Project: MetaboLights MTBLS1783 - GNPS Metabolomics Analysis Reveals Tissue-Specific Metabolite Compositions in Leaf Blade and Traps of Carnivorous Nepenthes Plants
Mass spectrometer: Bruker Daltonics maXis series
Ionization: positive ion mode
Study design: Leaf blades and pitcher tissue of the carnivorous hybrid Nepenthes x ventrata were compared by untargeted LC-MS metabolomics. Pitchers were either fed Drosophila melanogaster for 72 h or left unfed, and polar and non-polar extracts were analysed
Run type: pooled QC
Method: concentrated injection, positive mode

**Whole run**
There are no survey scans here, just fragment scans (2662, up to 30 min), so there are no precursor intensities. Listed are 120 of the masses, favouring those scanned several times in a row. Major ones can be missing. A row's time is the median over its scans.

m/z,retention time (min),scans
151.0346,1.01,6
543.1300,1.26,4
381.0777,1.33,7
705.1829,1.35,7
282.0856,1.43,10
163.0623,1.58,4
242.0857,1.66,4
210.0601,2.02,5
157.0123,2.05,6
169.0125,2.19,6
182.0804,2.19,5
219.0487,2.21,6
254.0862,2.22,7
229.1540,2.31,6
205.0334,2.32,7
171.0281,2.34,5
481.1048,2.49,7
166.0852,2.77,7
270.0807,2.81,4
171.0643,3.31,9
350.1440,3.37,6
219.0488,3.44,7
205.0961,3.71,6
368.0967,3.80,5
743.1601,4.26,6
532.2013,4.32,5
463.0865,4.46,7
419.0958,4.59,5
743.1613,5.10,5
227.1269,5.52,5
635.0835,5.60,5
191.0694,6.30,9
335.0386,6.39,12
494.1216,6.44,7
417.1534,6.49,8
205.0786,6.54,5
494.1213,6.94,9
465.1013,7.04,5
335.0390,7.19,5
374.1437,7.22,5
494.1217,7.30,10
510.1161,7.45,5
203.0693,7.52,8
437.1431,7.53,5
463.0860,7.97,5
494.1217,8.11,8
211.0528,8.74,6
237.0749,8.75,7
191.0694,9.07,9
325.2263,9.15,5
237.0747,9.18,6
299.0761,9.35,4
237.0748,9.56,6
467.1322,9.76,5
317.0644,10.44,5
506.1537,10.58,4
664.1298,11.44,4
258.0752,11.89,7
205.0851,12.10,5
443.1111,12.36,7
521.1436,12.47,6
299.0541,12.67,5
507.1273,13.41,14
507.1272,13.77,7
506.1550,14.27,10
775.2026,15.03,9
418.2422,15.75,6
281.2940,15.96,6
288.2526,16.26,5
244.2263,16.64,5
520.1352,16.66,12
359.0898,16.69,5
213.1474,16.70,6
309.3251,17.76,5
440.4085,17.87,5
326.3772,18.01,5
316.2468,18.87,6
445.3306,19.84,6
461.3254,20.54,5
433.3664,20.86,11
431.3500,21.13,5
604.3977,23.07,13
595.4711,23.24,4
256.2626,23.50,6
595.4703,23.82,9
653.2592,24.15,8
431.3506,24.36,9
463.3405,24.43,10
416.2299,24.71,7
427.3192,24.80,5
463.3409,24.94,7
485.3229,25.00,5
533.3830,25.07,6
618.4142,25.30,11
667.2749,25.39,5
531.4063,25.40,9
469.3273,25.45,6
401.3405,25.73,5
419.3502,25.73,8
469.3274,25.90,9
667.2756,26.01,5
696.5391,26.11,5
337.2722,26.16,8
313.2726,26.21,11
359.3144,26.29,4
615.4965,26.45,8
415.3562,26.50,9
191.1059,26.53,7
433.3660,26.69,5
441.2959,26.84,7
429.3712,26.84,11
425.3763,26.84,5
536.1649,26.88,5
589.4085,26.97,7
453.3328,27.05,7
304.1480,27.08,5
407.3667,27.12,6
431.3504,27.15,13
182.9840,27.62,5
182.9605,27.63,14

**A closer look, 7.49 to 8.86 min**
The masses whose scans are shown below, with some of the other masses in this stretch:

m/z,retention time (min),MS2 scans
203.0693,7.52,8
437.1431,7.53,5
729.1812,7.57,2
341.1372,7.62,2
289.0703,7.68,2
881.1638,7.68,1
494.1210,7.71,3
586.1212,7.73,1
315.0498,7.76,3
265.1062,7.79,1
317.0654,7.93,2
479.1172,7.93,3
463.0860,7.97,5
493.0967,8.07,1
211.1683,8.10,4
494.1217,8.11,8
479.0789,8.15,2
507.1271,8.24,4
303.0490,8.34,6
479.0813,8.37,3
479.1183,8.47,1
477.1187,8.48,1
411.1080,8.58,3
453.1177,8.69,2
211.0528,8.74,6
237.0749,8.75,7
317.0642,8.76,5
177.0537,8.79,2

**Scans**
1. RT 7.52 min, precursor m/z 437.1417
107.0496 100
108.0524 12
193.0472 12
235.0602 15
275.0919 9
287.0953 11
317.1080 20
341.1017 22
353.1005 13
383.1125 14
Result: Likely formula C21H24O10 ([M+H]+, ion C21H25O10+). Estimated probability 0.86.
Annotated peaks: m/z 107.0496 C7H7O+; m/z 235.0602 C12H11O5+; m/z 275.0919 C15H15O5+; m/z 341.1017 C19H17O6+; m/z 353.1005 C20H17O6+; m/z 383.1125 C21H19O7+ loss of 3 H2O
Possible structures for C21H24O10 [M+H]+ (probability): 26% Phloridzin, O=C(CCc1ccc(O)cc1)c1c(O)cc(O)cc1OC1OC(CO)C(O)C(O)C1O; 14% Nothofagin, O=C(CCc1ccc(O)cc1)c1c(O)cc(O)c(C2OC(CO)C(O)C(O)C2O)c1O; 60% not listed

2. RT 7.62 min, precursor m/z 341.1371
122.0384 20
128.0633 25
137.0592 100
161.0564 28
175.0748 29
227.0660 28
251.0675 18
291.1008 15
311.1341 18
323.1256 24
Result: Ion formula C20H21O5+; adduct and structure open. Much of the strong signal is not assigned to this ion.

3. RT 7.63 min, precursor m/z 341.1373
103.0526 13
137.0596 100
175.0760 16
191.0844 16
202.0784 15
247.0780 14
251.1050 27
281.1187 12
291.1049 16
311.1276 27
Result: Ion formula C20H21O5+; adduct and structure open. Estimated probability 0.98.
Annotated peaks: m/z 137.0596 C8H9O2+; m/z 175.0760 C11H11O2+; m/z 191.0844 C15H11+; m/z 202.0784 C16H10+•; m/z 311.1276 C19H19O4+ loss of CH2O
Possible structures for C20H22O6 [M+H-H2O]+ (probability): 15% Deoxypumilin, C=C1C(=O)OC2C3C(C)=CC(=O)C3=C(C)C(OC(=O)C(C)=CC)C(O)C12; 85% not listed

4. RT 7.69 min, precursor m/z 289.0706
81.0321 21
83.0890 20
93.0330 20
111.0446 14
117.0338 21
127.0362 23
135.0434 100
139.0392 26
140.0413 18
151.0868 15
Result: Best ion formula, uncertain: C15H13O6+. Estimated probability 0.86.
Annotated peaks: m/z 93.0330 C6H5O+; m/z 111.0446 C6H7O2+; m/z 117.0338 C8H5O+; m/z 135.0434 C8H7O2+; m/z 139.0392 C7H7O3+
Possible structures for C15H12O6 [M+H]+ (probability): 7% Okanin, O=C(C=Cc1ccc(O)c(O)c1)c1ccc(O)c(O)c1O; 4% O=C1c2cc(O)cc(O)c2OCC1c1ccc(O)c(O)c1; 89% not listed

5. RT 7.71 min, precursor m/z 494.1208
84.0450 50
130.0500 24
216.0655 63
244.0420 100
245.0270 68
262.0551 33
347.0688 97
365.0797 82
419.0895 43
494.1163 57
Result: Formula candidates: C21H24N3O9S+, score 0.29. Precursor loses C2H5NO2 to 419.0895, C5H7NO3 to 365.0797. Low-mass fragments fit 130.0500 C5H8NO3+.

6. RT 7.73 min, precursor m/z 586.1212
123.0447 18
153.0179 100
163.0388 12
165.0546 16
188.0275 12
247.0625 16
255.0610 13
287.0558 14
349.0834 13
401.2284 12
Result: Best ion formula, uncertain: C24H28NO14S+. This scan alone may not settle the call. Estimated probability 0.78.
Annotated peaks: m/z 123.0447 C7H7O2+; m/z 153.0179 C7H5O4+; m/z 163.0388 C9H7O3+; m/z 165.0546 C9H9O3+; m/z 247.0625 C10H15O5S+; m/z 287.0558 C15H11O6+

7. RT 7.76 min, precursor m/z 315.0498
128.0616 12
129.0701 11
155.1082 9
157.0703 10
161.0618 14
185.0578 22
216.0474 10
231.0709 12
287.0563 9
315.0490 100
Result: Best ion formula, uncertain: C16H11O7+. This scan alone may not settle the call.

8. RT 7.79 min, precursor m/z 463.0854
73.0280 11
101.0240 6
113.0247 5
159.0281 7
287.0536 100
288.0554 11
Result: Likely formula C21H18O12 ([M+H]+, ion C21H19O12+). Estimated probability 0.90.
Annotated peaks: m/z 73.0280 C3H5O2+; m/z 101.0240 C4H5O3+; m/z 159.0281 C6H7O5+; m/z 287.0536 C15H11O6+
Possible structures for C21H18O12 [M+H]+ (probability): 10% Scutellarein-7-glucuronide, O=C(O)C1OC(Oc2cc3oc(-c4ccc(O)cc4)cc(=O)c3c(O)c2O)C(O)C(O)C1O; 5% Kaempferol 3-glucuronide, O=C(O)C1OC(Oc2c(-c3ccc(O)cc3)oc3cc(O)cc(O)c3c2=O)C(O)C(O)C1O; 3% Luteolin 3'-o-glucuronide, O=C(O)C1OC(Oc2cc(-c3cc(=O)c4c(O)cc(O)cc4o3)ccc2O)C(O)C(O)C1O; 82% not listed

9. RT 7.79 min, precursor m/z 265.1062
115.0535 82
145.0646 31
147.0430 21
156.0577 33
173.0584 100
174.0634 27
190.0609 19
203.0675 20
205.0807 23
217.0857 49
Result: Best ion formula, uncertain: C14H17O5+. The call may need more than this one scan. Estimated probability 0.71.
Annotated peaks: m/z 115.0535 C9H7+; m/z 145.0646 C10H9O+; m/z 147.0430 C9H7O2+; m/z 156.0577 C11H8O+•; m/z 173.0584 C11H9O2+ loss of C3H8O3; m/z 217.0857 C13H13O3+ loss of CH4O2

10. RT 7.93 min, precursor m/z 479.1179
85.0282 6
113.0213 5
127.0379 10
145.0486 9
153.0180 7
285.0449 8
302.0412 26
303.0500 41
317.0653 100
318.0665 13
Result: Level 3: C22H22O12 | [M+H]+ | Isorhamnetin-3-O-glucoside or isomer | COc1cc(-c2oc3cc(O)cc(O)c3c(=O)c2OC2OC(CO)C(O)C(O)C2O)ccc1O Ambiguous: COc1c(-c2ccc(O)c(OC3OC(CO)C(O)C(O)C3O)c2)oc2cc(O)cc(O)c2c1=O fits too.
Annotated peaks: m/z 85.0282 C4H5O2+; m/z 127.0379 C6H7O3+; m/z 145.0486 C6H9O4+; m/z 153.0180 C7H5O4+; m/z 285.0449 C8H13O11+; m/z 302.0412 C15H10O7+•; m/z 303.0500 C15H11O7+; m/z 317.0653 C16H13O7+

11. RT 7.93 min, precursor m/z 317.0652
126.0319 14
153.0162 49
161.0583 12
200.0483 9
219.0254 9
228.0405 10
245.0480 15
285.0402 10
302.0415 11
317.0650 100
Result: Ion formula C16H13O7+; adduct and structure open.

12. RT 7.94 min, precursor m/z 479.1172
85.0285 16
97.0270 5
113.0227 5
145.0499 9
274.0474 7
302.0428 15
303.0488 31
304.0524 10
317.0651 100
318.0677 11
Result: C22H22O12, [M+H]+: Isorhamnetin-3-O-glucoside or an isomer (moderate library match). COc1cc(-c2oc3cc(O)cc(O)c3c(=O)c2OC2OC(CO)C(O)C(O)C2O)ccc1O.
Annotated peaks: m/z 85.0285 C4H5O2+; m/z 145.0499 C6H9O4+; m/z 302.0428 C15H10O7+•; m/z 303.0488 C15H11O7+; m/z 317.0651 C16H13O7+

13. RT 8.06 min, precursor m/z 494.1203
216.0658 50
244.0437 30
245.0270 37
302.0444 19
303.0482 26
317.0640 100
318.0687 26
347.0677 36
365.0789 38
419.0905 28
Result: Tentatively CC1=C(SCC(NC(=O)CCC(N)C(=O)O)C(=O)NCC(=O)O)C(=O)c2c(O)cccc2C1=O or a related isomer (C21H23N3O9S, [M+H]+). Estimated probability 0.50.
Annotated peaks: m/z 216.0658 C12H10NO3+; m/z 244.0437 C9H10NO7+; m/z 245.0270 C13H9O3S+; m/z 347.0677 C16H15N2O5S+; m/z 365.0789 C16H17N2O6S+; m/z 419.0905 C19H19N2O7S+ loss of C2H5NO2
Possible structures for C21H23N3O9S [M+H]+ (probability): 33% CC1=C(SCC(NC(=O)CCC(N)C(=O)O)C(=O)NCC(=O)O)C(=O)c2c(O)cccc2C1=O; 67% not listed

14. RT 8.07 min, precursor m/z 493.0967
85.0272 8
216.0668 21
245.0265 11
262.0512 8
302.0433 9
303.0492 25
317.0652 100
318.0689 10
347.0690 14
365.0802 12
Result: Likely COc1cc(-c2oc3cc(O)cc(O)c3c(=O)c2OC2OC(C(=O)O)C(O)C(O)C2O)ccc1O or a close isomer (C22H20O13, [M+H]+). Estimated probability 0.87.
Annotated peaks: m/z 303.0492 C15H11O7+; m/z 317.0652 C16H13O7+
Possible structures for C22H20O13 [M+H]+ (probability): 45% COc1cc(-c2oc3cc(O)cc(O)c3c(=O)c2OC2OC(C(=O)O)C(O)C(O)C2O)ccc1O; 6% COc1cc(-c2oc3cc(O)cc(O)c3c(=O)c2OC(=O)C(O)C(O)C(O)C(O)C=O)ccc1O; 49% not listed

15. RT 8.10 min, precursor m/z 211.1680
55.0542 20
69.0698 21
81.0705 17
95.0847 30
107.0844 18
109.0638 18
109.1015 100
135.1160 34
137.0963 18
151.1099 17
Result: Likely formula C13H22O2 ([M+H]+, ion C13H23O2+). Estimated probability 0.79.
Annotated peaks: m/z 55.0542 C4H7+; m/z 69.0698 C5H9+; m/z 81.0705 C6H9+; m/z 95.0847 C7H11+; m/z 107.0844 C8H11+; m/z 109.0638 C7H9O+; m/z 109.1015 C8H13+; m/z 135.1160 C10H15+ loss of C3H8O2; m/z 137.0963 C9H13O+ loss of C4H10O

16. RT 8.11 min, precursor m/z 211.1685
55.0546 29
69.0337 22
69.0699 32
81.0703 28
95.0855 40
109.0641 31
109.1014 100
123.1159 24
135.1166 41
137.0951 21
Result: Ion formula C13H23O2+; adduct and structure open. Estimated probability 1.00.
Annotated peaks: m/z 55.0546 C4H7+; m/z 69.0337 C4H5O+; m/z 69.0699 C5H9+; m/z 81.0703 C6H9+; m/z 95.0855 C7H11+; m/z 109.0641 C7H9O+; m/z 109.1014 C8H13+; m/z 123.1159 C9H15+ loss of C4H8O2; m/z 135.1166 C10H15+ loss of C3H8O2; m/z 137.0951 C9H13O+ loss of C4H10O

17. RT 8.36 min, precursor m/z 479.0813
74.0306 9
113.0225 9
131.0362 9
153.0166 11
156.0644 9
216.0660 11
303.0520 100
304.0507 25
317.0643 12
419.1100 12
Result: Ion formula C21H19O13+; adduct and structure open.

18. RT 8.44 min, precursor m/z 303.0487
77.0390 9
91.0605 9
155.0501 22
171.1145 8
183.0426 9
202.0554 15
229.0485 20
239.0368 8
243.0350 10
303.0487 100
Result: Precursor loses C2H2O3 to 229.0485. Low-mass fragments fit 77.0390 C6H5+.

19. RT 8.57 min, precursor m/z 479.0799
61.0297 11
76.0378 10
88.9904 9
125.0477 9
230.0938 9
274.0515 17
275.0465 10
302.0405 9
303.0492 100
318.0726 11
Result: Tentatively Quercetin-3-O-glucuronide, O=C(O)C1OC(Oc2c(-c3ccc(O)c(O)c3)oc3cc(O)cc(O)c3c2=O)C(O)C(O)C1O or a related isomer (C21H18O13, [M+H]+). Estimated probability 0.69.
Annotated peaks: m/z 303.0492 C15H11O7+; m/z 318.0726 C16H14O7+•

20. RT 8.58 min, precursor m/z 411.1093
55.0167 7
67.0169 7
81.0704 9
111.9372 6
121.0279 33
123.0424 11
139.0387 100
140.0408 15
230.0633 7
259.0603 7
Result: Low-mass fragments fit 139.0387 C7H7O3+, 81.0704 C6H9+.

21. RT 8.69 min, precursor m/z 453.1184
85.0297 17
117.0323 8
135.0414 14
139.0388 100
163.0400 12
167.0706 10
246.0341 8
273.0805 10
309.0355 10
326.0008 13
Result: Best ion formula, uncertain: C24H21O9+. This scan alone may not settle the call. Estimated probability 0.86.
Annotated peaks: m/z 117.0323 C8H5O+; m/z 139.0388 C7H7O3+; m/z 167.0706 C9H11O3+
Possible structures for C24H20O9 [M+H]+ (probability): 7% Epigallocatechin 3-O-p-coumarate, O=C(C=Cc1ccc(O)cc1)OC1Cc2c(O)cc(O)cc2OC1c1cc(O)c(O)c(O)c1; 5% CC(=O)Oc1ccccc1C(=O)OC1Cc2c(O)cc(O)cc2OC1c1ccc(O)c(O)c1; 88% not listed

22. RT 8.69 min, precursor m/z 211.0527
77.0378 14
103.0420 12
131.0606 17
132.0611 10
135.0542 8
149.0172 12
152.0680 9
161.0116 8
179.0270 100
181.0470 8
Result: Likely formula C9H10N2O2S ([M+H]+, ion C9H11N2O2S+). Estimated probability 0.83.
Annotated peaks: m/z 77.0378 C6H5+; m/z 103.0420 C7H5N+•; m/z 131.0606 C8H7N2+ loss of CH4O2S; m/z 135.0542 C7H7N2O+ loss of C2H4OS; m/z 149.0172 C7H5N2S+ loss of C2H6O2; m/z 179.0270 C8H7N2OS+ loss of CH4O

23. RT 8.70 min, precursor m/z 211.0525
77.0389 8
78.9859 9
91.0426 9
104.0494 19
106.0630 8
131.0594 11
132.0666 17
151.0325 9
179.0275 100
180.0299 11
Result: Likely formula C9H10N2O2S ([M+H]+, ion C9H11N2O2S+). This scan alone may not settle the call. Estimated probability 0.79.
Annotated peaks: m/z 77.0389 C6H5+; m/z 104.0494 C7H6N+; m/z 131.0594 C8H7N2+ loss of CH4O2S; m/z 151.0325 C7H7N2S+ loss of C2H4O2; m/z 179.0275 C8H7N2OS+ loss of CH4O

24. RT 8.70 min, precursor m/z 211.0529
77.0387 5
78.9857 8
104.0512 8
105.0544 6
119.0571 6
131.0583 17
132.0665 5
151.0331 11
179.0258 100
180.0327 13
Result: Best ion formula, uncertain: C9H11N2O2S+.

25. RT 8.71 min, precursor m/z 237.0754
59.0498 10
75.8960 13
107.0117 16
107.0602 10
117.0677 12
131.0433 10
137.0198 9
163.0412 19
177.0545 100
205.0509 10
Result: Best ion formula, uncertain: C12H13O5+. This scan alone may not settle the call. Estimated probability 0.89.
Annotated peaks: m/z 59.0498 C3H7O+; m/z 177.0545 C10H9O3+ loss of C2H4O2
Possible structures for C12H12O5 [M+H]+ (probability): 11% O-acetylferulic acid, COc1cc(C=CC(=O)O)ccc1OC(C)=O; 89% not listed

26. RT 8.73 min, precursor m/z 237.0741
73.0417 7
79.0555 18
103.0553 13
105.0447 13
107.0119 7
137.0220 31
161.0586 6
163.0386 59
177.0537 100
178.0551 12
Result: Best ion formula, uncertain: C12H13O5+. This scan alone may not settle the call. Estimated probability 0.83.
Annotated peaks: m/z 161.0586 C10H9O2+ loss of C2H4O3; m/z 163.0386 C9H7O3+ loss of C3H6O2; m/z 177.0537 C10H9O3+ loss of C2H4O2

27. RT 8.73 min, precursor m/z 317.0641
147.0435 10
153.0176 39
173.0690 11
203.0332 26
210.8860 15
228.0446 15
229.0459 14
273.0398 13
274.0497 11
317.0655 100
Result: Unassigned.

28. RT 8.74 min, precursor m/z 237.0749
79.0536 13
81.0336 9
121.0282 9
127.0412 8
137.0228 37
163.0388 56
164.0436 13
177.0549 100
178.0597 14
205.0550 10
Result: Likely formula C12H12O5 ([M+H]+, ion C12H13O5+). Estimated probability 0.95.
Annotated peaks: m/z 79.0536 C6H7+; m/z 81.0336 C5H5O+; m/z 121.0282 C7H5O2+; m/z 137.0228 C7H5O3+; m/z 163.0388 C9H7O3+ loss of C3H6O2; m/z 177.0549 C10H9O3+ loss of C2H4O2

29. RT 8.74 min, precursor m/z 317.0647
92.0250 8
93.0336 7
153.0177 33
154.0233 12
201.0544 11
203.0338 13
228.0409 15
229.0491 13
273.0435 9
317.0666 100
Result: Ion formula C16H13O7+; adduct and structure open.

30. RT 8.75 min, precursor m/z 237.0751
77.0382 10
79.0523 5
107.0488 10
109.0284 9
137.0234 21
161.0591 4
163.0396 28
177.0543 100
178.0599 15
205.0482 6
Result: Likely formula C12H12O5 ([M+H]+, ion C12H13O5+). Estimated probability 0.96.
Annotated peaks: m/z 77.0382 C6H5+; m/z 107.0488 C7H7O+; m/z 109.0284 C6H5O2+; m/z 137.0234 C7H5O3+; m/z 161.0591 C10H9O2+ loss of C2H4O3; m/z 163.0396 C9H7O3+ loss of C3H6O2; m/z 177.0543 C10H9O3+ loss of C2H4O2

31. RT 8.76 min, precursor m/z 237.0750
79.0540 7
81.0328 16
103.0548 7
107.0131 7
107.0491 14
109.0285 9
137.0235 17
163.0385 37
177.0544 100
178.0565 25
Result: Likely formula C12H12O5 ([M+H]+, ion C12H13O5+). Estimated probability 0.96.
Annotated peaks: m/z 79.0540 C6H7+; m/z 81.0328 C5H5O+; m/z 103.0548 C8H7+; m/z 107.0491 C7H7O+; m/z 109.0285 C6H5O2+; m/z 137.0235 C7H5O3+; m/z 163.0385 C9H7O3+ loss of C3H6O2; m/z 177.0544 C10H9O3+ loss of C2H4O2

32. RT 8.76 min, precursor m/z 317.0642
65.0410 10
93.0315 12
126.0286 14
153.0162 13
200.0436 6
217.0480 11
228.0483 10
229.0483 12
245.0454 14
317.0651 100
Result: Ion formula C16H13O7+; adduct and structure open.

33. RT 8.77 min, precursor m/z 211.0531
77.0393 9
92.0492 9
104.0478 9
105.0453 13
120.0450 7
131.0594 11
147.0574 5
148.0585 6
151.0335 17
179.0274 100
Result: Likely formula C9H10N2O2S ([M+H]+, ion C9H11N2O2S+). Estimated probability 0.95.
Annotated peaks: m/z 77.0393 C6H5+; m/z 92.0492 C6H6N+; m/z 105.0453 C6H5N2+; m/z 120.0450 C7H6NO+ loss of C2H5NOS; m/z 131.0594 C8H7N2+ loss of CH4O2S; m/z 179.0274 C8H7N2OS+ loss of CH4O

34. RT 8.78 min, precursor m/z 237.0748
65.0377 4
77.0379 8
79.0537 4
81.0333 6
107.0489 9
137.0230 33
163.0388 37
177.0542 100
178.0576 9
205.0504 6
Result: Likely formula C12H12O5 ([M+H]+, ion C12H13O5+). Estimated probability 0.98.
Annotated peaks: m/z 65.0377 C5H5+; m/z 77.0379 C6H5+; m/z 79.0537 C6H7+; m/z 81.0333 C5H5O+; m/z 107.0489 C7H7O+; m/z 137.0230 C7H5O3+; m/z 163.0388 C9H7O3+ loss of C3H6O2; m/z 177.0542 C10H9O3+ loss of C2H4O2

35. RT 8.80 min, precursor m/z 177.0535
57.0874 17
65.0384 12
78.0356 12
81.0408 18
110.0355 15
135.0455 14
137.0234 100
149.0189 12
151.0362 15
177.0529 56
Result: Ion formula C10H9O3+; adduct and structure open. This scan alone may not settle the call. Estimated probability 0.97.
Annotated peaks: m/z 65.0384 C5H5+; m/z 110.0355 C6H6O2+•; m/z 137.0234 C7H5O3+ loss of C3H4; m/z 177.0529 C10H9O3+ precursor

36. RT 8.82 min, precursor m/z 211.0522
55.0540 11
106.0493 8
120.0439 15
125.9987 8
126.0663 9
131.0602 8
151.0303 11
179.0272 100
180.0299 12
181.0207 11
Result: Likely formula C9H10N2O2S ([M+H]+, ion C9H11N2O2S+). This scan alone may not settle the call. Estimated probability 0.92.
Annotated peaks: m/z 55.0540 C4H7+; m/z 120.0439 C7H6NO+ loss of C2H5NOS; m/z 131.0602 C8H7N2+ loss of CH4O2S; m/z 179.0272 C8H7N2OS+ loss of CH4O

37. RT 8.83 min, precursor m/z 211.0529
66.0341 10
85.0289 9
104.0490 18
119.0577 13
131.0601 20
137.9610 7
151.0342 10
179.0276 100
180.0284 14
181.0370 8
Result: Likely formula C9H10N2O2S ([M+H]+, ion C9H11N2O2S+). Estimated probability 0.83.
Annotated peaks: m/z 66.0341 C4H4N+; m/z 85.0289 C4H5O2+; m/z 104.0490 C7H6N+; m/z 131.0601 C8H7N2+ loss of CH4O2S; m/z 179.0276 C8H7N2OS+ loss of CH4O

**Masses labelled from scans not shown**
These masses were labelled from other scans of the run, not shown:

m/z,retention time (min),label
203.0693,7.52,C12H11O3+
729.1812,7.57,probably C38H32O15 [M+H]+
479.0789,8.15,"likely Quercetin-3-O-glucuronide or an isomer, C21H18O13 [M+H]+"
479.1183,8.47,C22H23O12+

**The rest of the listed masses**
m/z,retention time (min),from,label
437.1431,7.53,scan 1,probably C21H24O10 [M+H]+
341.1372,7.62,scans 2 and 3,probably C20H21O5+ (the spectrum may be mixed)
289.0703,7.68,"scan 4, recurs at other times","tentatively C15H13O6+ (perhaps background, or a peak's tail)"
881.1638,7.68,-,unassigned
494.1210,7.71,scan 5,unassigned
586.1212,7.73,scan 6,tentatively C24H28NO14S+
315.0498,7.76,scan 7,tentatively C16H11O7+
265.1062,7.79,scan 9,tentatively C14H17O5+
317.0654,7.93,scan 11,probably C16H13O7+
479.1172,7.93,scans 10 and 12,"tentatively Isorhamnetin-3-O-glucoside or an isomer, C22H22O12 [M+H]+"
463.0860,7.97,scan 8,probably C21H18O12 [M+H]+
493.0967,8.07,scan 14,"likely COc1cc(-c2oc3cc(O)cc(O)c3c(=O)c2OC2OC(C(=O)O)C(O)C(O)C2O)ccc1O or an isomer, C22H20O13 [M+H]+"
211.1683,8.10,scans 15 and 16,probably C13H22O2 [M+H]+
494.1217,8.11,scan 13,"tentatively CC1=C(SCC(NC(=O)CCC(N)C(=O)O)C(=O)NCC(=O)O)C(=O)c2c(O)cccc2C1=O or an isomer, C21H23N3O9S [M+H]+"
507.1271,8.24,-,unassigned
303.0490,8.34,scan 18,unassigned
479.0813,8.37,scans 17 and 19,"tentatively Quercetin-3-O-glucuronide or an isomer, C21H18O13 [M+H]+"
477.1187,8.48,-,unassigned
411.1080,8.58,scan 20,unassigned
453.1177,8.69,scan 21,tentatively C24H21O9+
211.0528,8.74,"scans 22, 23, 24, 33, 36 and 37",probably C9H10N2O2S [M+H]+
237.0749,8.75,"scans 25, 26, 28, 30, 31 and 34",probably C12H12O5 [M+H]+
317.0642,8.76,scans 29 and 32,probably C16H13O7+
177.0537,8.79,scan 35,probably C10H9O3+